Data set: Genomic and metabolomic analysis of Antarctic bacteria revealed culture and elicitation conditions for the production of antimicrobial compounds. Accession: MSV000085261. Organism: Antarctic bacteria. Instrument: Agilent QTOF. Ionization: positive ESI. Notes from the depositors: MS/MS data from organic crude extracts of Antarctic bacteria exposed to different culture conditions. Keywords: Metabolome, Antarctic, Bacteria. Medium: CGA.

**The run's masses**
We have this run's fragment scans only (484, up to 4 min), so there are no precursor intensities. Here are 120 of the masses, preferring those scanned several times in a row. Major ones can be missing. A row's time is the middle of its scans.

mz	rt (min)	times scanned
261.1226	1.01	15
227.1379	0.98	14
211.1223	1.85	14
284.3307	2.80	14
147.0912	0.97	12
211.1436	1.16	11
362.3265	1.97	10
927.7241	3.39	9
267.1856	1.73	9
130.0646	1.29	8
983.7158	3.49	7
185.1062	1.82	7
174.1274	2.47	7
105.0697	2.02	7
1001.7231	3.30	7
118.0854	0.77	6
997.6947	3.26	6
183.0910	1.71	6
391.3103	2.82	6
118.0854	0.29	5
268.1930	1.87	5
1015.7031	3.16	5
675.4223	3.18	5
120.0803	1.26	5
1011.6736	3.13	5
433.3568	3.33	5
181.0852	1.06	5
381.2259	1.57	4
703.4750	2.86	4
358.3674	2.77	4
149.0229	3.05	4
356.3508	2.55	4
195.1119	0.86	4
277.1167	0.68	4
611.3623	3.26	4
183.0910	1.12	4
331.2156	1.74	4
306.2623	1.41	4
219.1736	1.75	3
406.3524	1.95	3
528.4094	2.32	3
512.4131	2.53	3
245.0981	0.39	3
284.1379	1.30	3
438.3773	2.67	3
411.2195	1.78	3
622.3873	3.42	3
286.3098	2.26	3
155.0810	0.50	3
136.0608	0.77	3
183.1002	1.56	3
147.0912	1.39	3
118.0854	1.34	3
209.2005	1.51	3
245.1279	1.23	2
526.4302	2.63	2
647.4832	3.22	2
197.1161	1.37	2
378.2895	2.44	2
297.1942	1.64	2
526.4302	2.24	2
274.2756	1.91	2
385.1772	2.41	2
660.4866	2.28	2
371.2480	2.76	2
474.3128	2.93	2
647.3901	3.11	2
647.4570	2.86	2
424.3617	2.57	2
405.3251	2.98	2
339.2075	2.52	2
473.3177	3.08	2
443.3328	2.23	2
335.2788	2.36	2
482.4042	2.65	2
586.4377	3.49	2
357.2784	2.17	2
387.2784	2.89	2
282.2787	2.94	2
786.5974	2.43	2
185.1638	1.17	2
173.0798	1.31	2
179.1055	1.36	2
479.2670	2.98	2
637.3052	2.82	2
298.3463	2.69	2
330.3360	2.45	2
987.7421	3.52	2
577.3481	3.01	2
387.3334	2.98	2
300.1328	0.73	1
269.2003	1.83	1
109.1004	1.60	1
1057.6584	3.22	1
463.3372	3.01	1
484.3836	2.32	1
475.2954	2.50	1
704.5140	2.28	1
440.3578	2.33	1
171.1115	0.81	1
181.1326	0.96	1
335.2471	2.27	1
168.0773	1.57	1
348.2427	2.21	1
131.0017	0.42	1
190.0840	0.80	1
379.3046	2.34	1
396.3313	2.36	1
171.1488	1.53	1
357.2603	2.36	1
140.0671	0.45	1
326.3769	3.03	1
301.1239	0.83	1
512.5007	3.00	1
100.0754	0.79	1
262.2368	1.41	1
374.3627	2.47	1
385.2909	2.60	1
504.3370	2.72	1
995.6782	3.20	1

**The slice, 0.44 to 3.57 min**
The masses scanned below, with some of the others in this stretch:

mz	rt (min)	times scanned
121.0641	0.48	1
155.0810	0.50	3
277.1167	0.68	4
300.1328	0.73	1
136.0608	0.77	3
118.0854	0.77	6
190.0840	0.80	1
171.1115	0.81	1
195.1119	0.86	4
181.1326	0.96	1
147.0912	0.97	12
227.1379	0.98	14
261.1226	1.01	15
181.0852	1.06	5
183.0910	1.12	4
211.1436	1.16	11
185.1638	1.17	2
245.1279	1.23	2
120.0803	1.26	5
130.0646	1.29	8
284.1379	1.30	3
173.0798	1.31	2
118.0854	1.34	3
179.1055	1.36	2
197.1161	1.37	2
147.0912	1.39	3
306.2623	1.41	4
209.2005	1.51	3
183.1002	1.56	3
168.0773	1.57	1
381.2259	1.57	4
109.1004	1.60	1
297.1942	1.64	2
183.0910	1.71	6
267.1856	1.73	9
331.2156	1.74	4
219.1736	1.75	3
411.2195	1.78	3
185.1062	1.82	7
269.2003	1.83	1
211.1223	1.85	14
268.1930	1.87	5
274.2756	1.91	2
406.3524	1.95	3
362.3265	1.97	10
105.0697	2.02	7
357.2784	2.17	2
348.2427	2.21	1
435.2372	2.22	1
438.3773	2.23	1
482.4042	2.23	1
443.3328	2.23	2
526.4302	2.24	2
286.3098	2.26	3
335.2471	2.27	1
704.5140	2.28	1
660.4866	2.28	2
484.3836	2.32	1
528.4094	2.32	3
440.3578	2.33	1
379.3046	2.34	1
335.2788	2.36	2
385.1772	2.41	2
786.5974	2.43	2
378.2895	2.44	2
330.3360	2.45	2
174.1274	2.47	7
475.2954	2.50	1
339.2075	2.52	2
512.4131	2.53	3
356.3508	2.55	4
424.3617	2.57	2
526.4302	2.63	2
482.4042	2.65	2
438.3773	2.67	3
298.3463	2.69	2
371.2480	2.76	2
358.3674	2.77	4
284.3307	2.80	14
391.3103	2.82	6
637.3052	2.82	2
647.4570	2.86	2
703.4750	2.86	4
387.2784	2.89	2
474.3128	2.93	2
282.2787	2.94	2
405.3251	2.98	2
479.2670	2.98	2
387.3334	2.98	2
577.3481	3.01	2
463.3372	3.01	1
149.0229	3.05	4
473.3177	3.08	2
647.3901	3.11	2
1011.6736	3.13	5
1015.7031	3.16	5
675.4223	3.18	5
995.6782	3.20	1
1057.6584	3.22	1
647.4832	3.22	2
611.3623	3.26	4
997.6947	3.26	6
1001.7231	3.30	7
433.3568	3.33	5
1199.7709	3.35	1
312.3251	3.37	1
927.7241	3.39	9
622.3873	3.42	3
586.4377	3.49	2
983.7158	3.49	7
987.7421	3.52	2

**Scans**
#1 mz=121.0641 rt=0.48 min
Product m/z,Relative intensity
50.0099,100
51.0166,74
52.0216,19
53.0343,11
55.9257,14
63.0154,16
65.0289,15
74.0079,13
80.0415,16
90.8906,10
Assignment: Best ion formula, uncertain: C8H9O+. This ion alone may not settle the call. Much of the strong signal is not assigned to this ion.

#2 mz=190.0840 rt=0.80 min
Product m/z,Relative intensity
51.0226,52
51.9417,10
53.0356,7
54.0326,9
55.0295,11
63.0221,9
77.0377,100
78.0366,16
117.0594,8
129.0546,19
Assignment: Best ion formula, uncertain: C11H12NO2+. A better scan would help confirm this. (p = 0.89).
Peak assignments:
m/z 77.0377 C6H5+
m/z 63.0221 C5H3+
m/z 54.0326 C3H4N+
m/z 51.0226 C4H3+

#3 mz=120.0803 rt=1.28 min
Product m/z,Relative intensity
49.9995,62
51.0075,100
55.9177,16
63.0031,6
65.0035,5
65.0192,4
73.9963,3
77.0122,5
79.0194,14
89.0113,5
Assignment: The ion is C8H10N+. A better scan would help confirm this. Much of the strong signal is not assigned to this ion.

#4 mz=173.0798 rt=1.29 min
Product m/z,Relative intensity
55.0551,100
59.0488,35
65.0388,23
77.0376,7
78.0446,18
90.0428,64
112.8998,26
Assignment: Best ion formula, uncertain: C8H13O4+. (p = 0.51).
Peak assignments:
m/z 77.0376 C6H5+
m/z 65.0388 C5H5+
m/z 59.0488 C3H7O+
m/z 55.0551 C4H7+

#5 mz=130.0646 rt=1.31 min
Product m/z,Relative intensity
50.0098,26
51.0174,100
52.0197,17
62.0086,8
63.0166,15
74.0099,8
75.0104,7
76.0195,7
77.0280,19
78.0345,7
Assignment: Best ion formula, uncertain: C9H8N+. Much of the strong signal is not assigned to this ion.

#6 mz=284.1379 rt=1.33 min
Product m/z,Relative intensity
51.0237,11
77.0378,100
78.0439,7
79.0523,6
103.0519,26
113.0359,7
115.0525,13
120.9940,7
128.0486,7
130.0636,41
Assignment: [M+H]+ of C16H17N3O2; probably cyclo(L-Trp-L-Pro), O=C1NC(Cc2c[nH]c3ccccc23)C(=O)N2CCCC12 or a near isomer. (p = 0.79).
Peak assignments:
m/z 130.0636 C9H8N+
m/z 128.0486 C9H6N+
m/z 115.0525 C9H7+
m/z 79.0523 C6H7+
m/z 77.0378 C6H5+
m/z 51.0237 C4H3+

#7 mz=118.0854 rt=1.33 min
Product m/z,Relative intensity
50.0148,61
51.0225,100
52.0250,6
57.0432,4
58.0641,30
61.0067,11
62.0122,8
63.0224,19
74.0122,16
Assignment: Best ion formula, uncertain: C5H12NO2+. (p = 0.67). Class: Carboxylic acids and derivatives.
Peak assignments:
m/z 58.0641 C3H8N+ loss of C2H4O2
m/z 51.0225 C4H3+

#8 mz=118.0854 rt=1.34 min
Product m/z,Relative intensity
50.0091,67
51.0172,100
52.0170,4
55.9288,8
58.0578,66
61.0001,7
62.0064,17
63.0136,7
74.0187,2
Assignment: The ion is C5H12NO2+. A better scan would help confirm this. Much of the strong signal is not assigned to this ion.

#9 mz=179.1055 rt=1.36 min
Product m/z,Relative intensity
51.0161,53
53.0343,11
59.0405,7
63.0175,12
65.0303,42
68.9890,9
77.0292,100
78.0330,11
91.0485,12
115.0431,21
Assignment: The ion is C11H15O2+. A better scan would help confirm this. Much of the strong signal is not assigned to this ion.

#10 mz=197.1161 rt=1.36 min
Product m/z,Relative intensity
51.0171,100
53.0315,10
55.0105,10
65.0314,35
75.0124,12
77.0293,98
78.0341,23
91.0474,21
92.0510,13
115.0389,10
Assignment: Best ion formula, uncertain: C11H17O3+. A better scan would help confirm this. Much of the strong signal is not assigned to this ion.

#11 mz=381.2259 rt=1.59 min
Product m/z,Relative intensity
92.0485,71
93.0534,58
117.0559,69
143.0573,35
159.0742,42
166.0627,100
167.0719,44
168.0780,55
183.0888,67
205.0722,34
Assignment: By mass alone: 93.0534 C3H9O3+.

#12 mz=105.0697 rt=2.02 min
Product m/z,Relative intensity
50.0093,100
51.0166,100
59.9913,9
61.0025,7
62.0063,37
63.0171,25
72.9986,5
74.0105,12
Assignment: The ion is C8H9+. Much of the strong signal is not assigned to this ion.

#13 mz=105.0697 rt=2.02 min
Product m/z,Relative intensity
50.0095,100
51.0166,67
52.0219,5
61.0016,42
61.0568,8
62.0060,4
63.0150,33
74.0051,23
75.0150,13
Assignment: The ion is C8H9+. Much of the strong signal is not assigned to this ion.

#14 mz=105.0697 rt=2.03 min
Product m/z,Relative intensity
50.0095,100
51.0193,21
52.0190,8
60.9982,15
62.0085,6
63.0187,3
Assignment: The ion is C8H9+. Much of the strong signal is not assigned to this ion.

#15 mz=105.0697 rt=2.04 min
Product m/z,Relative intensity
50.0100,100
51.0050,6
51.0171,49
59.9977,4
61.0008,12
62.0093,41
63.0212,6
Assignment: The ion is C8H9+. Much of the strong signal is not assigned to this ion.

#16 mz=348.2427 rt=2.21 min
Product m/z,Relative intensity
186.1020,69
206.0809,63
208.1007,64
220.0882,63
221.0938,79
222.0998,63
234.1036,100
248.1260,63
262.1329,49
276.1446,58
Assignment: Formula candidates: C23H30N3+, score 0.49.

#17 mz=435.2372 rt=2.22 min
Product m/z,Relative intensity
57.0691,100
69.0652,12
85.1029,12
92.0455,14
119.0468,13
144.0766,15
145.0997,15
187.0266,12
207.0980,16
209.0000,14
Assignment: By mass alone: 57.0691 C4H9+.

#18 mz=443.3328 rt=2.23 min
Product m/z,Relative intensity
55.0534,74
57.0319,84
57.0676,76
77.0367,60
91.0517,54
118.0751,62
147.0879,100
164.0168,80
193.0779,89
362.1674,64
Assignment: By mass alone: 57.0319 C3H5O+, 55.0534 C4H7+.

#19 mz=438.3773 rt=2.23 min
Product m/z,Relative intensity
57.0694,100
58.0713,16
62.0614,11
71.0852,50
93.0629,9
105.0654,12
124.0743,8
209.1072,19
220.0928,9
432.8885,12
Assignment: By mass alone: 71.0852 C5H11+, 62.0614 C2H8NO+, 57.0694 C4H9+.

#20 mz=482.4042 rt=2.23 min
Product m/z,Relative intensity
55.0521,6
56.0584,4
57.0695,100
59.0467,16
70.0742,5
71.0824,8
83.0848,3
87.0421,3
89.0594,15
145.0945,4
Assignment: By mass alone: 89.0594 C4H9O2+, 57.0695 C4H9+.

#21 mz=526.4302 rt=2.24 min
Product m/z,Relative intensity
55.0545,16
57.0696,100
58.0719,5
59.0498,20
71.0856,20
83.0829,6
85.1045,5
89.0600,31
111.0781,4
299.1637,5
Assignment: Best ion formula, uncertain: C27H60NO8+. (p = 0.58).
Peak assignments:
m/z 71.0856 C5H11+
m/z 59.0498 C3H7O+
m/z 57.0696 C4H9+
m/z 55.0545 C4H7+
Possible structures for C27H56O8 [M+NH4]+ (probability):
CCCCCCCCCCCCCOCCOCCOCCOCCOCCOCCOCCO: 31%
none of these: 69%

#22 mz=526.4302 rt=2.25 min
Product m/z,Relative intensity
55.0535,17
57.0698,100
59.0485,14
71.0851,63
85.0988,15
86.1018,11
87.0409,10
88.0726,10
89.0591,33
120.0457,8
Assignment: By mass alone: 89.0591 C4H9O2+, 71.0851 C5H11+, 59.0485 C3H7O+, 57.0698 C4H9+, 55.0535 C4H7+.

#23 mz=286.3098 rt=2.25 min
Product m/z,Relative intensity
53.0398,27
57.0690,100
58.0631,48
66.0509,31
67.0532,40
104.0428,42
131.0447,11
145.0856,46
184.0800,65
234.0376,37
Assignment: Best ion formula, uncertain: C18H40NO+. A better scan would help confirm this. Much of the strong signal is not assigned to this ion.

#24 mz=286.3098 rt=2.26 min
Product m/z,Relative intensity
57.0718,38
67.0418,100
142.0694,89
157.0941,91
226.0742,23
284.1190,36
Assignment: Best ion formula, uncertain: C18H40NO+. A better scan would help confirm this. Much of the strong signal is not assigned to this ion.

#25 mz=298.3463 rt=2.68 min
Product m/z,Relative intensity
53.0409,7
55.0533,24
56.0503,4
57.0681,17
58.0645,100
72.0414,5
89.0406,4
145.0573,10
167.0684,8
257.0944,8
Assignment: The ion is C20H44N+. (p = 0.98).
Peak assignments:
m/z 58.0645 C3H8N+
m/z 57.0681 C4H9+
m/z 55.0533 C4H7+

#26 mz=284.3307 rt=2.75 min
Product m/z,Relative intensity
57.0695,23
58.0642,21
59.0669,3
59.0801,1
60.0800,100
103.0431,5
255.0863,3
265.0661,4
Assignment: Likely formula C19H42N ([M]+, ion C19H42N+). (p = 0.97).
Peak assignments:
m/z 60.0800 C3H10N+
m/z 58.0642 C3H8N+
m/z 57.0695 C4H9+
Possible structures for C19H42N [M]+ (probability):
cetrimonium, CCCCCCCCCCCCCCCC[N+](C)(C)C: 17%
none of these: 83%

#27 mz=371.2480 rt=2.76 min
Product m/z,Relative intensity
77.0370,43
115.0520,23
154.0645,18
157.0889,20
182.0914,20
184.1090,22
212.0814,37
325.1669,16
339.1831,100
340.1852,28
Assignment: Unassigned.

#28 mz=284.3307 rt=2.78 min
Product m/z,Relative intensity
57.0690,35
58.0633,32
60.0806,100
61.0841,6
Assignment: Likely formula C19H42N ([M]+, ion C19H42N+). (p = 0.98).
Peak assignments:
m/z 60.0806 C3H10N+
m/z 58.0633 C3H8N+
m/z 57.0690 C4H9+
Possible structures for C19H42N [M]+ (probability):
cetrimonium, CCCCCCCCCCCCCCCC[N+](C)(C)C: 17%
none of these: 83%

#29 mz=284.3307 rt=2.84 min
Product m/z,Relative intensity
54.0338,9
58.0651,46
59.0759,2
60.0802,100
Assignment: The ion is C19H42N+. (p = 1.00). Class: Organonitrogen compounds.
Peak assignments:
m/z 60.0802 C3H10N+
m/z 58.0651 C3H8N+

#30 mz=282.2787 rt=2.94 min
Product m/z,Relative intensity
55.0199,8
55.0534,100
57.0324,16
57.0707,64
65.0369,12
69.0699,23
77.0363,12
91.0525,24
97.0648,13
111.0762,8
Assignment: The ion is C18H36NO+. (p = 1.00).
Peak assignments:
m/z 97.0648 C6H9O+
m/z 91.0525 C7H7+
m/z 69.0699 C5H9+
m/z 65.0369 C5H5+
m/z 57.0707 C4H9+
m/z 57.0324 C3H5O+
m/z 55.0534 C4H7+

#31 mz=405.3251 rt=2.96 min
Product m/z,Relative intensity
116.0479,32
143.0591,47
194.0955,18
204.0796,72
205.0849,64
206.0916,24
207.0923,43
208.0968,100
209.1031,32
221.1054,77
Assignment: Likely formula C28H40N2 ([M+H]+, ion C28H41N2+). (p = 0.76).
Peak assignments:
m/z 221.1054 C15H13N2+
m/z 207.0923 C14H11N2+
m/z 204.0796 C15H10N+
m/z 194.0955 C14H12N+
m/z 143.0591 C9H7N2+
m/z 116.0479 C8H6N+

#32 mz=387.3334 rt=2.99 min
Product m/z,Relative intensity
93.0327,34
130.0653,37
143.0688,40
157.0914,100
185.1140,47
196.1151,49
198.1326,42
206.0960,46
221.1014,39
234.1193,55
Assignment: The ion is C23H44N2NaO+. This ion alone may not settle the call. Much of the strong signal is not assigned to this ion.

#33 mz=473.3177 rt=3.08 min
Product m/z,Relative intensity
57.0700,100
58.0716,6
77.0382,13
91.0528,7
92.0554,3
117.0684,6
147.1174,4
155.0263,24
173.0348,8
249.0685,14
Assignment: The ion is C29H46O3P+. (p = 0.98). Class: Benzene and substituted derivatives.
Peak assignments:
m/z 173.0348 C7H10O3P+
m/z 117.0684 C9H9+
m/z 91.0528 C7H7+
m/z 77.0382 C6H5+
m/z 57.0700 C4H9+

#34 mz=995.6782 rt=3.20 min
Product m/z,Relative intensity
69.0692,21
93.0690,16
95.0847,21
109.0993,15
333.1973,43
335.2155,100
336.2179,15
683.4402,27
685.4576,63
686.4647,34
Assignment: By mass alone: 69.0692 C5H9+.

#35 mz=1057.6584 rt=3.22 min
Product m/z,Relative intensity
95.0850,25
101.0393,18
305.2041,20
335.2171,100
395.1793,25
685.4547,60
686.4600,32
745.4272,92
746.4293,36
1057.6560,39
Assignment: Unknown.

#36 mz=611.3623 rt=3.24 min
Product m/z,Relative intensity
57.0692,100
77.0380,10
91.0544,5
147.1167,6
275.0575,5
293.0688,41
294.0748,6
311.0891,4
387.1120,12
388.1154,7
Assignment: Likely formula C40H51O3P ([M+H]+, ion C40H52O3P+). (p = 0.95). Class: Benzene and substituted derivatives.
Peak assignments:
m/z 387.1120 C24H20O3P+
m/z 147.1167 C11H15+
m/z 91.0544 C7H7+
m/z 77.0380 C6H5+
m/z 57.0692 C4H9+
Possible structures for C40H51O3P [M+H]+ (probability):
CC(C)(C)c1ccc(OP(=O)(Oc2ccc(C(C)(C)C)cc2C(C)(C)C)c2ccc(-c3ccccc3)cc2)c(C(C)(C)C)c1: 7%
CC(C)(C)c1ccc(OP(Oc2ccccc2-c2ccccc2)Oc2ccc(C(C)(C)C)cc2C(C)(C)C)c(C(C)(C)C)c1 (in silico): 5%
CC(C)(C)c1ccc(OP(Oc2ccc(-c3ccccc3)cc2)Oc2ccc(C(C)(C)C)cc2C(C)(C)C)c(C(C)(C)C)c1 (in silico): 3%
none of these: 85%

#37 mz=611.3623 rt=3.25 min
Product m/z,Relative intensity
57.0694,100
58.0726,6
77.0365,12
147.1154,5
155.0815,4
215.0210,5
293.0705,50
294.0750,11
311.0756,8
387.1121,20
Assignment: Likely formula C40H51O3P ([M+H]+, ion C40H52O3P+). (p = 0.95).
Peak assignments:
m/z 387.1121 C24H20O3P+
m/z 155.0815 C5H16O3P+
m/z 147.1154 C11H15+
m/z 57.0694 C4H9+
Possible structures for C40H51O3P [M+H]+ (probability):
CC(C)(C)c1ccc(OP(=O)(Oc2ccc(C(C)(C)C)cc2C(C)(C)C)c2ccc(-c3ccccc3)cc2)c(C(C)(C)C)c1: 7%
CC(C)(C)c1ccc(OP(Oc2ccccc2-c2ccccc2)Oc2ccc(C(C)(C)C)cc2C(C)(C)C)c(C(C)(C)C)c1 (in silico): 5%
CC(C)(C)c1ccc(OP(Oc2ccc(-c3ccccc3)cc2)Oc2ccc(C(C)(C)C)cc2C(C)(C)C)c(C(C)(C)C)c1 (in silico): 3%
none of these: 85%

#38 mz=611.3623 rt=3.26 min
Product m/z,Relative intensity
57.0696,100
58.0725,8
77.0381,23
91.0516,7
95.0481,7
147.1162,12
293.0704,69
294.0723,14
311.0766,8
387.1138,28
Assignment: Likely formula C40H51O3P ([M+H]+, ion C40H52O3P+). (p = 0.95). Class: Benzene and substituted derivatives.
Peak assignments:
m/z 387.1138 C24H20O3P+
m/z 147.1162 C11H15+
m/z 77.0381 C6H5+
m/z 57.0696 C4H9+
Possible structures for C40H51O3P [M+H]+ (probability):
CC(C)(C)c1ccc(OP(=O)(Oc2ccc(C(C)(C)C)cc2C(C)(C)C)c2ccc(-c3ccccc3)cc2)c(C(C)(C)C)c1: 7%
CC(C)(C)c1ccc(OP(Oc2ccccc2-c2ccccc2)Oc2ccc(C(C)(C)C)cc2C(C)(C)C)c(C(C)(C)C)c1 (in silico): 5%
CC(C)(C)c1ccc(OP(Oc2ccc(-c3ccccc3)cc2)Oc2ccc(C(C)(C)C)cc2C(C)(C)C)c(C(C)(C)C)c1 (in silico): 3%
none of these: 85%

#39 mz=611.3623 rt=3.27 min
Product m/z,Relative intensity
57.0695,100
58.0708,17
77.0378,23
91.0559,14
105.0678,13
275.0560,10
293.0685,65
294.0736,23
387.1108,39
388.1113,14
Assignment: By mass alone: 57.0695 C4H9+.

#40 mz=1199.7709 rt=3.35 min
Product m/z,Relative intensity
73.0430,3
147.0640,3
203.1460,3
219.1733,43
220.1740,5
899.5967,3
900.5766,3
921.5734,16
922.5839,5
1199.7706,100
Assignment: Likely Antioxidant 1010, CC(C)(C)c1cc(CCC(=O)OCC(COC(=O)CCc2cc(C(C)(C)C)c(O)c(C(C)(C)C)c2)(COC(=O)CCc2cc(C(C)(C)C)c(O)c(C(C)(C)C)c2)COC(=O)CCc2cc(C(C)(C)C)c(O)c(C(C)(C)C)c2)cc(C(C)(C)C)c1O (C73H108O12, [M+Na]+). (p = 0.88). Class: Carboxylic acids and derivatives.
Peak assignments:
m/z 1199.7706 C73H108NaO12+ precursor
m/z 147.0640 C6H11O4+
Possible structures for C73H108O12 [M+Na]+ (probability):
Antioxidant 1010, CC(C)(C)c1cc(CCC(=O)OCC(COC(=O)CCc2cc(C(C)(C)C)c(O)c(C(C)(C)C)c2)(COC(=O)CCc2cc(C(C)(C)C)c(O)c(C(C)(C)C)c2)COC(=O)CCc2cc(C(C)(C)C)c(O)c(C(C)(C)C)c2)cc(C(C)(C)C)c1O: 88%
none of these: 12%

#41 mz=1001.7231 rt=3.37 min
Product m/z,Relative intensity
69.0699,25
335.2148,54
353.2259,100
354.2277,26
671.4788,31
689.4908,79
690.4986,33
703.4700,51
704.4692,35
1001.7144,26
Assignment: Best ion formula, uncertain: C57H102NaO12+.
Peak assignments:
m/z 1001.7144 C57H102NaO12+ precursor
m/z 671.4788 C39H68NaO7+
m/z 335.2148 C18H32NaO4+
m/z 69.0699 C5H9+

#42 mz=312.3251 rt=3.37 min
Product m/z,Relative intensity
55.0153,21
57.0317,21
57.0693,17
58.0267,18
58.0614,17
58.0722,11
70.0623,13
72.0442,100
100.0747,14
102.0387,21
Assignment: The ion is C20H42NO+. A better scan would help confirm this. (p = 0.97).
Peak assignments:
m/z 100.0747 C5H10NO+
m/z 72.0442 C3H6NO+
m/z 57.0693 C4H9+
m/z 57.0317 C3H5O+

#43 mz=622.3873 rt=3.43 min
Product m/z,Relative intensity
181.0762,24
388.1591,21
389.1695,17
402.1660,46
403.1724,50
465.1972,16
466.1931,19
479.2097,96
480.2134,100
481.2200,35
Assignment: Not annotated.

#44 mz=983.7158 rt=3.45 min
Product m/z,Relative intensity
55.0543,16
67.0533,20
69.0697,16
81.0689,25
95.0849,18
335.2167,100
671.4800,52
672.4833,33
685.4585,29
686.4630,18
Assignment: Likely formula C57H100O11 ([M+Na]+, ion C57H100NaO11+). (p = 0.95).
Peak assignments:
m/z 335.2167 C18H32NaO4+
m/z 95.0849 C7H11+
m/z 81.0689 C6H9+
m/z 69.0697 C5H9+
m/z 67.0533 C5H7+
m/z 55.0543 C4H7+

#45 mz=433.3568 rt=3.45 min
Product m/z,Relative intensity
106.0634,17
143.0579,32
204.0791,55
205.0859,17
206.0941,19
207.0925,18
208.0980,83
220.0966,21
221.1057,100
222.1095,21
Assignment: Likely formula C30H44N2 ([M+H]+, ion C30H45N2+). (p = 0.88).
Peak assignments:
m/z 221.1057 C15H13N2+
m/z 207.0925 C14H11N2+
m/z 206.0941 C15H12N+
m/z 204.0791 C15H10N+
m/z 106.0634 C7H8N+

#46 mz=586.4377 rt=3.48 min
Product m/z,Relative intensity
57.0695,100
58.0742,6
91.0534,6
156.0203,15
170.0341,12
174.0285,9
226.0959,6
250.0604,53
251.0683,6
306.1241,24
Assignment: Best ion formula, uncertain: C36H61NO3P+. (p = 0.54).
Peak assignments:
m/z 250.0604 C12H13NO3P+
m/z 91.0534 C7H7+
m/z 57.0695 C4H9+

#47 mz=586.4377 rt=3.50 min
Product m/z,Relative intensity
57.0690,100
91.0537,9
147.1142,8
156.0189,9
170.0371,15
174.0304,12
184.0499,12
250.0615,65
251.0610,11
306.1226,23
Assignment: Best ion formula, uncertain: C36H61NO3P+. (p = 0.54).
Peak assignments:
m/z 306.1226 C16H21NO3P+
m/z 250.0615 C12H13NO3P+
m/z 174.0304 C6H9NO3P+
m/z 91.0537 C7H7+
m/z 57.0690 C4H9+

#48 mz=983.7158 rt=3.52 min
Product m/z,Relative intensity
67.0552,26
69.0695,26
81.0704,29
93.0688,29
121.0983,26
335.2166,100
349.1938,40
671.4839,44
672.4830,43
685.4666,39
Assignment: Likely formula C57H100O11 ([M+Na]+, ion C57H100NaO11+). (p = 0.92).
Peak assignments:
m/z 335.2166 C18H32NaO4+
m/z 81.0704 C6H9+
m/z 69.0695 C5H9+
m/z 67.0552 C5H7+

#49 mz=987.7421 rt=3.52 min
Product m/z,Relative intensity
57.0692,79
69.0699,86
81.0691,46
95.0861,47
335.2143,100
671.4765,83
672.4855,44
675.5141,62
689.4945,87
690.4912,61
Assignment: A weak lead: Hex2Cer 42:3;O2, C54H99NO13, [M+NH4]+. (p = 0.58).
Peak assignments:
m/z 689.4945 C36H69N2O10+
m/z 675.5141 C36H71N2O9+
m/z 672.4855 C33H70NO12+
m/z 335.2143 C15H31N2O6+
m/z 95.0861 C7H11+
m/z 81.0691 C6H9+
m/z 69.0699 C5H9+
m/z 57.0692 C4H9+

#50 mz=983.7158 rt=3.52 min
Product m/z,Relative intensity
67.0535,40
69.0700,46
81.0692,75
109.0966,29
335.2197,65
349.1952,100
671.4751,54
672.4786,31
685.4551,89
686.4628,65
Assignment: Best ion formula, uncertain: C57H100NaO11+.
Peak assignments:
m/z 685.4551 C37H65O11+
m/z 81.0692 C6H9+
m/z 69.0700 C5H9+
m/z 67.0535 C5H7+

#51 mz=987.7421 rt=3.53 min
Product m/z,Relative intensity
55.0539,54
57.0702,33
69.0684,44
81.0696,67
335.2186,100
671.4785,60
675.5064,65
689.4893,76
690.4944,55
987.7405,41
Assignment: By mass alone: 69.0684 C5H9+, 57.0702 C4H9+, 55.0539 C4H7+.

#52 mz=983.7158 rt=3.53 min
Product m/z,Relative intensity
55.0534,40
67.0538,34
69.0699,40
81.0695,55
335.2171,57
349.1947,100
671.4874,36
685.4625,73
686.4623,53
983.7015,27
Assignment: Best ion formula, uncertain: C57H100NaO11+.
Peak assignments:
m/z 983.7015 C57H100NaO11+ precursor
m/z 335.2171 C18H32NaO4+
m/z 81.0695 C6H9+
m/z 69.0699 C5H9+
m/z 67.0538 C5H7+
m/z 55.0534 C4H7+

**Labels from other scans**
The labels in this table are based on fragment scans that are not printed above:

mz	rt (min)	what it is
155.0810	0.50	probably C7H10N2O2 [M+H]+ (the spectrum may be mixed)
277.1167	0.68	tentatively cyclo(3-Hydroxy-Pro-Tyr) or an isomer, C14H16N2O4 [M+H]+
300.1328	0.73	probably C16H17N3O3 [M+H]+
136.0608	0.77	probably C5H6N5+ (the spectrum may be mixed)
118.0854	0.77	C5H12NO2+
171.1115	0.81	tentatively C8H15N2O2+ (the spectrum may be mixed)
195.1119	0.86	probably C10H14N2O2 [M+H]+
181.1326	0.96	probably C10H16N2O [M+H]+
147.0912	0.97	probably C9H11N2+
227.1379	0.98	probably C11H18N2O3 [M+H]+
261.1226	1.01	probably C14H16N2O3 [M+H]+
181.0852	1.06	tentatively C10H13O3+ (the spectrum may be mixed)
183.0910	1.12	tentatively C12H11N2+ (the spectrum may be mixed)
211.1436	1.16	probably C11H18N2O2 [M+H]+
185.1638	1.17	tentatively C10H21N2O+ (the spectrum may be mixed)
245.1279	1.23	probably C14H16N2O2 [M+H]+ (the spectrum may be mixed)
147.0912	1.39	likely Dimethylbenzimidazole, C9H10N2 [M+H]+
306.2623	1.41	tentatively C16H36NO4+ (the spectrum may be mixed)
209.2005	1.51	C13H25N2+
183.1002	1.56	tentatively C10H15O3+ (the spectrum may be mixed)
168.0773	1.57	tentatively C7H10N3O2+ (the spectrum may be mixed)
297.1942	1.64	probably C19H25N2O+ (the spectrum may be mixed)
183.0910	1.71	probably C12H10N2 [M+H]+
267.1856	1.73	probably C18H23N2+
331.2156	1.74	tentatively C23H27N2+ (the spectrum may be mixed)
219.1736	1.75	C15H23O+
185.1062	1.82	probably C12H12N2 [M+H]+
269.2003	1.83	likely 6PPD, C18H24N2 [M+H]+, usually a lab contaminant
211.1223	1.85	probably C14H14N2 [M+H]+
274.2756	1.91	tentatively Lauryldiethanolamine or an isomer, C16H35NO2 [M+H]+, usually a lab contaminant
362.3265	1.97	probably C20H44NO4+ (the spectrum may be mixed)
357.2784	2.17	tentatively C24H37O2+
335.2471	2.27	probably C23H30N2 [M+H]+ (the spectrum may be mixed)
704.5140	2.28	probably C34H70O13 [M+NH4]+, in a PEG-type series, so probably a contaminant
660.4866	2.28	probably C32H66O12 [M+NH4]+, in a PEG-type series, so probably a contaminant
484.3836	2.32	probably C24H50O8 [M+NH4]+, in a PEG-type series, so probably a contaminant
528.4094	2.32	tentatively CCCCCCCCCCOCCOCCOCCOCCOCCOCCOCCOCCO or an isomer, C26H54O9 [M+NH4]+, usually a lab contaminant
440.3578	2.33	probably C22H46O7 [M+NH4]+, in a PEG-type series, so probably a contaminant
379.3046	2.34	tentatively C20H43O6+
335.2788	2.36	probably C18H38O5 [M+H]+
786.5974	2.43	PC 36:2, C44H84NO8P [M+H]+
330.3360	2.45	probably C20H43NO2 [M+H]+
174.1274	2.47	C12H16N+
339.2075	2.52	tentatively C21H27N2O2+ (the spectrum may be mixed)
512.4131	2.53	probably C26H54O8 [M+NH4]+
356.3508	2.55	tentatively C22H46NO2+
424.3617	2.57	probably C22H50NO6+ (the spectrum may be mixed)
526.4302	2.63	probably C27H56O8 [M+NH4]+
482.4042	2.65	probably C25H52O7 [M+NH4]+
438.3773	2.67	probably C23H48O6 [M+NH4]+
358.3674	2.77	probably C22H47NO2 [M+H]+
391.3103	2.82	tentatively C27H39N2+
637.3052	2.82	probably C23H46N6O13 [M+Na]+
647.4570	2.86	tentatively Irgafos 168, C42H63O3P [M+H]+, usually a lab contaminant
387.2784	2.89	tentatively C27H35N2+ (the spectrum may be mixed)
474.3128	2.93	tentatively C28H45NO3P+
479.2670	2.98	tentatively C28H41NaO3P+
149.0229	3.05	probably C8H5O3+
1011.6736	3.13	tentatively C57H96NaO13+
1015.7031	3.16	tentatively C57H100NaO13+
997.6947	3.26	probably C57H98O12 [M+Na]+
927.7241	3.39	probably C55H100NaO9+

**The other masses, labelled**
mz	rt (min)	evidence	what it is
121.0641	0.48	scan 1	tentatively C8H9O+ (the spectrum may be mixed)
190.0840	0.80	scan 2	tentatively C11H12NO2+
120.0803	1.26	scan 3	probably C8H10N+ (the spectrum may be mixed)
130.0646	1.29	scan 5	tentatively C9H8N+ (the spectrum may be mixed)
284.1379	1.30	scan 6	likely cyclo(L-Trp-L-Pro) or an isomer, C16H17N3O2 [M+H]+
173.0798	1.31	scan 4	tentatively C8H13O4+
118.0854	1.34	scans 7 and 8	tentatively C5H12NO2+
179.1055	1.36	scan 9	probably C11H15O2+ (the spectrum may be mixed)
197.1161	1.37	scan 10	tentatively C11H17O3+ (the spectrum may be mixed)
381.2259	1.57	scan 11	unknown
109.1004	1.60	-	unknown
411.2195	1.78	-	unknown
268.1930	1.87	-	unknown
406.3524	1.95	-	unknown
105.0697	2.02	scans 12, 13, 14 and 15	probably C8H9+ (the spectrum may be mixed)
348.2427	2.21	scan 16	unknown
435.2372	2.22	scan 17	unknown
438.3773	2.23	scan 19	unknown
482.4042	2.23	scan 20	unknown
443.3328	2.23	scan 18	unknown
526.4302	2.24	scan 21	tentatively C27H60NO8+
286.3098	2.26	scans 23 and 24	tentatively C18H40NO+ (the spectrum may be mixed)
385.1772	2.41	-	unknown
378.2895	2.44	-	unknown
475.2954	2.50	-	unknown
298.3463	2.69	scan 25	C20H44N+
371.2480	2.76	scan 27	unknown
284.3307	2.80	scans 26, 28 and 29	probably C19H42N [M]+
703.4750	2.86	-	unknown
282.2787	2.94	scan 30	C18H36NO+
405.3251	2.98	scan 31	probably C28H40N2 [M+H]+
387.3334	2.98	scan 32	probably C23H44N2NaO+ (the spectrum may be mixed)
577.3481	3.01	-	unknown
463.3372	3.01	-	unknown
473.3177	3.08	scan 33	C29H46O3P+
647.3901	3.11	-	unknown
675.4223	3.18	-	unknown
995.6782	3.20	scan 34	unknown
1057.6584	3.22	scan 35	unknown
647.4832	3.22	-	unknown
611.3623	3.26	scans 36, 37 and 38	probably C40H51O3P [M+H]+
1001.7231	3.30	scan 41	tentatively C57H102NaO12+
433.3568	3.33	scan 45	probably C30H44N2 [M+H]+
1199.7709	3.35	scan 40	likely Antioxidant 1010, C73H108O12 [M+Na]+, usually a lab contaminant
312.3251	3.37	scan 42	probably C20H42NO+
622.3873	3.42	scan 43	unknown
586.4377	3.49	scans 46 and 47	tentatively C36H61NO3P+
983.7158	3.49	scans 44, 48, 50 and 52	probably C57H100O11 [M+Na]+
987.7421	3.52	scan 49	tentatively Hex2Cer 42:3;O2, C54H99NO13 [M+NH4]+